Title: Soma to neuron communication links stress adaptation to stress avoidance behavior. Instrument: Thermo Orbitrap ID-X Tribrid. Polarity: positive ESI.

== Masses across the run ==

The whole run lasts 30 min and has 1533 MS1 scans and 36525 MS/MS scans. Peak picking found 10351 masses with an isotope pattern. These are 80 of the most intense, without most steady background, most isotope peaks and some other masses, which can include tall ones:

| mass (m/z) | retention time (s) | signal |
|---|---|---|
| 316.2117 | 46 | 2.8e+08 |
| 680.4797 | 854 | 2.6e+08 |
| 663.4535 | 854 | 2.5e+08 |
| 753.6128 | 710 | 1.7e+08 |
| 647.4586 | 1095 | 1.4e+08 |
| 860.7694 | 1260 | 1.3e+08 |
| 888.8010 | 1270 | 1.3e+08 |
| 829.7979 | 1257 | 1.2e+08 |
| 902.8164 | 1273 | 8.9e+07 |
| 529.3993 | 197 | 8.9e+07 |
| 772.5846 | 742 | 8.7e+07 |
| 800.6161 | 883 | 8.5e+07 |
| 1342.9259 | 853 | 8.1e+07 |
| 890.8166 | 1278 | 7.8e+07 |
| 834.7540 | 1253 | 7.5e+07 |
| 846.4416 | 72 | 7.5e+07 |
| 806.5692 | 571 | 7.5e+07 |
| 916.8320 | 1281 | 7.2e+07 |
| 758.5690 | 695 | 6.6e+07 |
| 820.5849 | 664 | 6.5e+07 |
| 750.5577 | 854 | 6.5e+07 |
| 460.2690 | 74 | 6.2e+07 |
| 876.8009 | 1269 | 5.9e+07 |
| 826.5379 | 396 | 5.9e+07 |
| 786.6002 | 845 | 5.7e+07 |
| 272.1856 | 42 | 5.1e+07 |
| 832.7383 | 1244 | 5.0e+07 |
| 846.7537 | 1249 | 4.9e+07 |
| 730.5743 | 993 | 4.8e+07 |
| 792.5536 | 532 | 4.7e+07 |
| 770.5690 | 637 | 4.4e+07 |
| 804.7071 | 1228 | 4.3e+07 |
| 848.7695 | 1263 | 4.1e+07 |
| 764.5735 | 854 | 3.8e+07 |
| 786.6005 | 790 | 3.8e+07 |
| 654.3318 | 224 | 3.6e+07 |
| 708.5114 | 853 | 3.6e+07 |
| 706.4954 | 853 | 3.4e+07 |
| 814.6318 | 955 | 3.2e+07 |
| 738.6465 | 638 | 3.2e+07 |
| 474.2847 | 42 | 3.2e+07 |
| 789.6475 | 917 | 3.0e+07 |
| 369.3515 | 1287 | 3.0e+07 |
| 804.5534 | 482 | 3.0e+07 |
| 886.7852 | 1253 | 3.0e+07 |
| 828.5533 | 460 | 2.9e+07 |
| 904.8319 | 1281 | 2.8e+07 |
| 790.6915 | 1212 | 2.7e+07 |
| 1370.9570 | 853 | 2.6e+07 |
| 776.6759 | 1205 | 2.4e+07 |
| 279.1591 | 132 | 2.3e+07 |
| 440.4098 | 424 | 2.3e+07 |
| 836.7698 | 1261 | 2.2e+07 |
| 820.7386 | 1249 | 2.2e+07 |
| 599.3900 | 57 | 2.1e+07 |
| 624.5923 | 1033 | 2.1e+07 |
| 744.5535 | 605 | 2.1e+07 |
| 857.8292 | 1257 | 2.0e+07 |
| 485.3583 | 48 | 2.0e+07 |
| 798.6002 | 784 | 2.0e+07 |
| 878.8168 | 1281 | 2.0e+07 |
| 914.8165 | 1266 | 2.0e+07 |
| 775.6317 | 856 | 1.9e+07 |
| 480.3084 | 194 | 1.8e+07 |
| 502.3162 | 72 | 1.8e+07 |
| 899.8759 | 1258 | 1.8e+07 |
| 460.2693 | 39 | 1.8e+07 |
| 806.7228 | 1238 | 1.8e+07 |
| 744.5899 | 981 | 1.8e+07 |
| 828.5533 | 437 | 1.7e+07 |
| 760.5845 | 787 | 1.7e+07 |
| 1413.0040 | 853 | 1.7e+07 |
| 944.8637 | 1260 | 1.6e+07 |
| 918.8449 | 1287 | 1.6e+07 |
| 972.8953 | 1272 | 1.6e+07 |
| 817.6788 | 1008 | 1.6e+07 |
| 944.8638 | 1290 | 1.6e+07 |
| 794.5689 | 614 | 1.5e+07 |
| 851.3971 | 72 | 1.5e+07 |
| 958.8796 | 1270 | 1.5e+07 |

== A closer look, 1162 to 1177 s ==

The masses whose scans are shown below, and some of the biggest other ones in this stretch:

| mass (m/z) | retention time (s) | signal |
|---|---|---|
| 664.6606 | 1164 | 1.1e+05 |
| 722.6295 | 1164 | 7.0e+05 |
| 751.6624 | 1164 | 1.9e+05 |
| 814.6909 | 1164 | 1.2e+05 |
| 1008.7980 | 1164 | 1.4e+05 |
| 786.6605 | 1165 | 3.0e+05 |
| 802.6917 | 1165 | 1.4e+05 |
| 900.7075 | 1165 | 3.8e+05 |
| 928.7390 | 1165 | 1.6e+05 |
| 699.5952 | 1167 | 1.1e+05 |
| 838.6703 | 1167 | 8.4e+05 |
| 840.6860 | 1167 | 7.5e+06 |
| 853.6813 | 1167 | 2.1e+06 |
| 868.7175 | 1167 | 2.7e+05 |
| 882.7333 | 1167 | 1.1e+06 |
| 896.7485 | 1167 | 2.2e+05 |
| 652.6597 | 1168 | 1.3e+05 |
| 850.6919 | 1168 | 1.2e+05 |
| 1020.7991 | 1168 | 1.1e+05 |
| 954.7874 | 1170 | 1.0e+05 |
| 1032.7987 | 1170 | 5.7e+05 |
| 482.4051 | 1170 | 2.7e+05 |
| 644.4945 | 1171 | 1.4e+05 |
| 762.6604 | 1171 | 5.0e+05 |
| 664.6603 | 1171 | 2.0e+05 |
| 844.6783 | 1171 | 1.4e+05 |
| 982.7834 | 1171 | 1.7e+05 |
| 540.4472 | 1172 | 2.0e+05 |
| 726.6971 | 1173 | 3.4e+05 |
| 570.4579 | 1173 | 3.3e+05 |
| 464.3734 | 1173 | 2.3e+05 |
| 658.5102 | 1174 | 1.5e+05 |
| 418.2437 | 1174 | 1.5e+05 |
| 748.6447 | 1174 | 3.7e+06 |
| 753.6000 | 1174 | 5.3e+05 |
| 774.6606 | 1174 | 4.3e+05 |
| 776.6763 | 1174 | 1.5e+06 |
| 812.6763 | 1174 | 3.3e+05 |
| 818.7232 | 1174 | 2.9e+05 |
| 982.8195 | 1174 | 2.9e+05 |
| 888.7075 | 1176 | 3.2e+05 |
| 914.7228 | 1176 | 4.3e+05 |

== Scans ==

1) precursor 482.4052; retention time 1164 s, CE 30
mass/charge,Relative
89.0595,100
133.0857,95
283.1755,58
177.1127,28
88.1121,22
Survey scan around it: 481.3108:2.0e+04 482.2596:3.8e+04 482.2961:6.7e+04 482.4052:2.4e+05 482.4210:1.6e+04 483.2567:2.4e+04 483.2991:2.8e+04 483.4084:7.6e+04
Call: Composition C25H56NO7+; not identified further. Likely class: Organooxygen compounds.
Annotated peaks: 283.1755 C12H27O7+

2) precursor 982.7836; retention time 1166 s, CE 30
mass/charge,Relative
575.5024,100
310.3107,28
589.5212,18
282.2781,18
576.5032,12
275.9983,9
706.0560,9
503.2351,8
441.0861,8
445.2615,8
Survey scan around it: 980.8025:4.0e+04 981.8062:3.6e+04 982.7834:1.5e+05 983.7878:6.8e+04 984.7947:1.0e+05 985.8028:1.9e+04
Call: Tentatively CCCCCCC=CCCCCCCCC(=O)OC(COC(=O)CCCCCCCC=CCCCCCCCC)COP(=O)(O)OCCNC(=O)CCCCCCCCCCCCCCCCC or a related isomer (C57H108NO9P, [M+H]+). Likely class: Glycerophospholipids.
Annotated peaks: 575.5024 C37H67O4+; 310.3107 C20H40NO+; 282.2781 C18H36NO+

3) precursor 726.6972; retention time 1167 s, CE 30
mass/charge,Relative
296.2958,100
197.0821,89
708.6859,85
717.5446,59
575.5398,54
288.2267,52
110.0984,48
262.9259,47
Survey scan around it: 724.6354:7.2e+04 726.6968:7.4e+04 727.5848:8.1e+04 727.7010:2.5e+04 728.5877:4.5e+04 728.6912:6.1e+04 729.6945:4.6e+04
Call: Tentative composition C45H92NO5+.

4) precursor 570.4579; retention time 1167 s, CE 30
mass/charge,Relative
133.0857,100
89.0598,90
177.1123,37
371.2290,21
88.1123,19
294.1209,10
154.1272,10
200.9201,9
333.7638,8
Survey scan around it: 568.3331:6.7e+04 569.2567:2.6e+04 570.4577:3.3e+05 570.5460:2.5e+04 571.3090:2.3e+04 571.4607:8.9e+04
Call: Likely formula C29H60O9 ([M+NH4]+, ion C29H64NO9+). Likely class: Organooxygen compounds.
Ranked candidates for C29H60O9 [M+NH4]+: 0.26 CCCCCCCCCCCC(C)OCCOCCOCCOCCOCCOCCOCCOCCO; 0.14 CCCCCCCCCCCCCOCCOCCOCCOCCOCCOCCOCCOCCO; 0.04 CCCCCCCCCCC(CC)OCCOCCOCCOCCOCCOCCOCCOCCO (in silico); 0.03 CCCCCCC(CCCCCC)OCCOCCOCCOCCOCCOCCOCCOCCO (in silico); 0.53 other
Annotated peaks: 177.1123 C8H17O4+; 133.0857 C6H13O3+; 89.0598 C4H9O2+

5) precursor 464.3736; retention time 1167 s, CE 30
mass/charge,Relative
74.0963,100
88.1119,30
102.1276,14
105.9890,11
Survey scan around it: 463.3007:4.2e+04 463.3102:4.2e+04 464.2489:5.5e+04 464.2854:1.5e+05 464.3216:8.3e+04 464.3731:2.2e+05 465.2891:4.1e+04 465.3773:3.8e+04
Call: Composition C28H50NO4+; not identified further.
Annotated peaks: 102.1276 C6H16N+; 88.1119 C5H14N+; 74.0963 C4H12N+

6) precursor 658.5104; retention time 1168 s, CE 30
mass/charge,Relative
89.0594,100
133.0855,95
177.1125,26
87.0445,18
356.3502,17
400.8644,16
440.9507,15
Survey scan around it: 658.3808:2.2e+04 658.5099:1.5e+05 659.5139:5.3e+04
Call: Likely formula C33H68O11 ([M+NH4]+, ion C33H72NO11+). Likely class: Organooxygen compounds.
Ranked candidates for C33H68O11 [M+NH4]+: 0.23 C13-Alcohol-10-ethoxylate, CCCCCCCCCCCCCOCCOCCOCCOCCOCCOCCOCCOCCOCCOCCO; 0.20 CCCCCCCCCCCC(C)OCCOCCOCCOCCOCCOCCOCCOCCOCCOCCO; 0.05 CC(C)CCCCCCCCCCOCCOCCOCCOCCOCCOCCOCCOCCOCCOCCO; 0.52 other
Annotated peaks: 177.1125 C8H17O4+; 133.0855 C6H13O3+; 89.0594 C4H9O2+; 87.0445 C4H7O2+

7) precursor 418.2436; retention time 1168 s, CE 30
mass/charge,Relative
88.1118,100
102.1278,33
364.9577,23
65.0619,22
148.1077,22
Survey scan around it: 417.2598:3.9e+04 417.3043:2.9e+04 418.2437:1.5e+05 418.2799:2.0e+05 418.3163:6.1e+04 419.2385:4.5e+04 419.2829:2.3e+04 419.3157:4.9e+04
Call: By mass alone: 148.1077 C5H14N3O2+, 102.1278 C6H16N+, 88.1118 C5H14N+. The spectrum may be mixed.

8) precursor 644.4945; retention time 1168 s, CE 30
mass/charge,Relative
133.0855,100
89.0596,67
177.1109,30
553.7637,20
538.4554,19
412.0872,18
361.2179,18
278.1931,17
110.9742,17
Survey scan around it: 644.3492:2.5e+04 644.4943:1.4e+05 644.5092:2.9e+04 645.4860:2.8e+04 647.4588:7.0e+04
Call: Likely formula C32H66O11 ([M+NH4]+, ion C32H70NO11+). A better scan would help confirm this.
Ranked candidates for C32H66O11 [M+NH4]+: 0.42 CCCCCCCCCCCCOCCOCCOCCOCCOCCOCCOCCOCCOCCOCCO; 0.08 CCCCCCOCCOCCOCCOCCOCCOCCOCCOCCOCCOCCOCCCCCC; 0.50 other
Annotated peaks: 177.1109 C8H17O4+; 133.0855 C6H13O3+; 89.0596 C4H9O2+

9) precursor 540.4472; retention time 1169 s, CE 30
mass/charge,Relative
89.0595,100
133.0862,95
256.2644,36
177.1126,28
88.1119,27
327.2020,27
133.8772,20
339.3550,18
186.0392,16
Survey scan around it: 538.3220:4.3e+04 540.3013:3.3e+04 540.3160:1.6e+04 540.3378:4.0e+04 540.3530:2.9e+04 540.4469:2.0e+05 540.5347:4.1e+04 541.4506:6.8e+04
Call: Composition C28H62NO8+; not identified further. Likely class: Organooxygen compounds.

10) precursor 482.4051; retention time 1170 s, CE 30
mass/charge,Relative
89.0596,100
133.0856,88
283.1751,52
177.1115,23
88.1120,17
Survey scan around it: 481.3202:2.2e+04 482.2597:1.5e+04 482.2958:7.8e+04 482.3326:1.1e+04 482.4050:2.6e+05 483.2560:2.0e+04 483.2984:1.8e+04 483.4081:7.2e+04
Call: Likely formula C25H52O7 ([M+NH4]+, ion C25H56NO7+). Likely class: Organooxygen compounds.
Ranked candidates for C25H52O7 [M+NH4]+: 0.28 CCCCCCCCCCCCCOCCOCCOCCOCCOCCOCCO; 0.06 CCCCCCCCCCCC(C)OCCOCCOCCOCCOCCOCCO (in silico); 0.66 other
Annotated peaks: 283.1751 C12H27O7+

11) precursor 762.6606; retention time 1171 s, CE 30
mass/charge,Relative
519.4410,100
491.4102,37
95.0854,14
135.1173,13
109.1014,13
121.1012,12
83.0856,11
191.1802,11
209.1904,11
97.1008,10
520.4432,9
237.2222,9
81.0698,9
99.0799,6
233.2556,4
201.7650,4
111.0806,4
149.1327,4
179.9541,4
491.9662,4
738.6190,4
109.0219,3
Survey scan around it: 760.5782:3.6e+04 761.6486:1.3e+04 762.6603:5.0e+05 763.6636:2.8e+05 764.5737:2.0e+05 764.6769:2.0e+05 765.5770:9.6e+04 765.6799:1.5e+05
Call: Lipid: TG 44:3 (C47H84O6, [M+NH4]+).
Annotated peaks: 519.4410 C33H59O4+; 491.4102 C31H55O4+; 209.1904 C14H25O+; 149.1327 C11H17+; 135.1173 C10H15+; 121.1012 C9H13+; 111.0806 C7H11O+; 109.1014 C8H13+; 99.0799 C6H11O+; 97.1008 C7H13+; 95.0854 C7H11+; 83.0856 C6H11+; 81.0698 C6H9+

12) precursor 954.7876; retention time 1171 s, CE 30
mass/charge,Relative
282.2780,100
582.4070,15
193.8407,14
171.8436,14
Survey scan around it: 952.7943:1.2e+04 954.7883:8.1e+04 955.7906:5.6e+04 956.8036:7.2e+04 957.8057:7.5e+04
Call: Likely formula C56H108NO8P ([M+H]+, ion C56H109NO8P+).
Ranked candidates for C56H108NO8P [M+H]+: 0.09 CCCCCCCCC=CCCCCCCCCCCCC(=O)OC(COC=CCCCCCCCCC(C)C)COP(=O)(O)OCCNC(=O)CCCCCCCCCCCCCCC; 0.06 CCCCCC=CCC=CCCCCCCCCOCC(COP(=O)(O)OCCNC(=O)CCCCCCCCCCCCCCC)OC(=O)CCCCCCCCCCCCCCCC; 0.85 other
Annotated peaks: 282.2780 C18H36NO+

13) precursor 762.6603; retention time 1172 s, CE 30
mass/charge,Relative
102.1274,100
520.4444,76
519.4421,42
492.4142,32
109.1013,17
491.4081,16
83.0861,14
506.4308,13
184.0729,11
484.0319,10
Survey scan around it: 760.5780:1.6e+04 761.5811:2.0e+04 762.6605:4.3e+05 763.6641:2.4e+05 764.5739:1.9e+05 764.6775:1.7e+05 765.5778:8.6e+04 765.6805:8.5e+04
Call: Composition C47H88NO6+; not identified further.
Annotated peaks: 506.4308 C32H58O4+•; 491.4081 C31H55O4+; 109.1013 C8H13+; 83.0861 C6H11+

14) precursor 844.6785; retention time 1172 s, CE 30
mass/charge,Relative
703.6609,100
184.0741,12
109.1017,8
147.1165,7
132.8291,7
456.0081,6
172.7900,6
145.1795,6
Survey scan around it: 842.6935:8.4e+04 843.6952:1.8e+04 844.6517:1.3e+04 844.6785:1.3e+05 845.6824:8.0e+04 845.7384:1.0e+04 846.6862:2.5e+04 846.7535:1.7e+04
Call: Composition C48H95NO8P+; not identified further. Likely class: Glycerophospholipids.
Annotated peaks: 703.6609 C46H87O4+; 147.1165 C11H15+; 109.1017 C8H13+

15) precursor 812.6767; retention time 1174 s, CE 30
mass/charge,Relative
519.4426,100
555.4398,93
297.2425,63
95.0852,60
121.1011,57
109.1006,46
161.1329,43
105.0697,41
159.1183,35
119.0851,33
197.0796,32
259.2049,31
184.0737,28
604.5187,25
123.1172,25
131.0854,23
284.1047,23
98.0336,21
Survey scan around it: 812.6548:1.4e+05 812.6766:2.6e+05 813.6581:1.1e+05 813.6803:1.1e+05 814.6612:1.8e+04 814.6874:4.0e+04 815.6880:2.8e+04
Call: Composition C51H90NO6+; not identified further. Likely class: Glycerolipids.
Annotated peaks: 604.5187 C42H68O2+•; 555.4398 C36H59O4+; 519.4426 C36H57NO+•; 297.2425 C18H33O3+; 284.1047 C17H16O4+•; 259.2049 C18H27O+; 197.0796 C10H13O4+; 161.1329 C12H17+; 131.0854 C10H11+; 123.1172 C9H15+; 121.1011 C9H13+; 119.0851 C9H11+; 109.1006 C8H13+; 105.0697 C8H9+; 95.0852 C7H11+

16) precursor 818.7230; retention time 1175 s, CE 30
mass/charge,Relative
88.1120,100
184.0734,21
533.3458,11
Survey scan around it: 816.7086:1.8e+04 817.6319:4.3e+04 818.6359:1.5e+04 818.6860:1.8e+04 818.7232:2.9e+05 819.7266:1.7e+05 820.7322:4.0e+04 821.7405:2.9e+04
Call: Tentative composition C51H96NO6+.

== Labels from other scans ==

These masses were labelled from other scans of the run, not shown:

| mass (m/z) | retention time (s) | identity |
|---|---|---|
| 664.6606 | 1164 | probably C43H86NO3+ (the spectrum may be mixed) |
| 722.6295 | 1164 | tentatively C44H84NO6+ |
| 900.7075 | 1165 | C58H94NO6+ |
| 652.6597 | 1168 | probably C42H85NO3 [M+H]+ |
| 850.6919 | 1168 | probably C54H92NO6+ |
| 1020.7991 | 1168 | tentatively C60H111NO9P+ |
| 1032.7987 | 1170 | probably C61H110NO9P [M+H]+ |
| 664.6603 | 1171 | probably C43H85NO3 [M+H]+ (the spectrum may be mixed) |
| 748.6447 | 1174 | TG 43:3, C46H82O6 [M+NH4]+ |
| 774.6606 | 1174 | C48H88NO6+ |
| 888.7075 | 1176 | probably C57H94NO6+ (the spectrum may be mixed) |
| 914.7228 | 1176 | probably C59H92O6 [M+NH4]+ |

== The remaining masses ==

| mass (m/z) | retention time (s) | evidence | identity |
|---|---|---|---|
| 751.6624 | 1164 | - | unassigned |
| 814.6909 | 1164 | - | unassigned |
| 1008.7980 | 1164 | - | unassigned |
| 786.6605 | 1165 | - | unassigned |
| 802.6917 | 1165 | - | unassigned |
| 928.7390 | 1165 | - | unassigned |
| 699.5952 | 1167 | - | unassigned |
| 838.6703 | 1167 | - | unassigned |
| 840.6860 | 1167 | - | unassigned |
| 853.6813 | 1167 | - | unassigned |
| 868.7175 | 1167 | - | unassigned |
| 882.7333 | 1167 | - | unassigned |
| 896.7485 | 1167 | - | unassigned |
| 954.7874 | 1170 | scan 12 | probably C56H108NO8P [M+H]+ |
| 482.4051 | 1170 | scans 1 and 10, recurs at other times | probably C25H52O7 [M+NH4]+ (perhaps background, or a peak's tail) |
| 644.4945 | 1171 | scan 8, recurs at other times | probably C32H66O11 [M+NH4]+ (perhaps background, or a peak's tail) |
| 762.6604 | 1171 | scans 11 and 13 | TG 44:3, C47H84O6 [M+NH4]+ |
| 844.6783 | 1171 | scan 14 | C48H95NO8P+ |
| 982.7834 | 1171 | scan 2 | tentatively CCCCCCC=CCCCCCCCC(=O)OC(COC(=O)CCCCCCCC=CCCCCCCCC)COP(=O)(O)OCCNC(=O)CCCCCCCCCCCCCCCCC or an isomer, C57H108NO9P [M+H]+ |
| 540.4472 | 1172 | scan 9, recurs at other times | C28H62NO8+ (perhaps background, or a peak's tail) |
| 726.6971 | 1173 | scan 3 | tentatively C45H92NO5+ |
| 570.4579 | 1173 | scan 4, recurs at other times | probably C29H60O9 [M+NH4]+ (perhaps background, or a peak's tail) |
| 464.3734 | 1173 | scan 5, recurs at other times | C28H50NO4+ (perhaps background, or a peak's tail) |
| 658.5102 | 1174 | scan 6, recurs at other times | probably C33H68O11 [M+NH4]+ (perhaps background, or a peak's tail) |
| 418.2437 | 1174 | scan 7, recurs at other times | unassigned (perhaps background, or a peak's tail) |
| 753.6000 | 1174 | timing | probably [M+Na]+ of the molecule that gives 748.6447 (TG 43:3) |
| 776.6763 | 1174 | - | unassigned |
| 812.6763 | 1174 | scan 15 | C51H90NO6+ |
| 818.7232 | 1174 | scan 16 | tentatively C51H96NO6+ |
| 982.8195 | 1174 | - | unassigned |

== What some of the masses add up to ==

- At 1174 s, 2 masses probably come from one molecule, TG 43:3 (C46H82O6): 748.6447 [M+NH4]+ and 753.6000 [M+Na]+.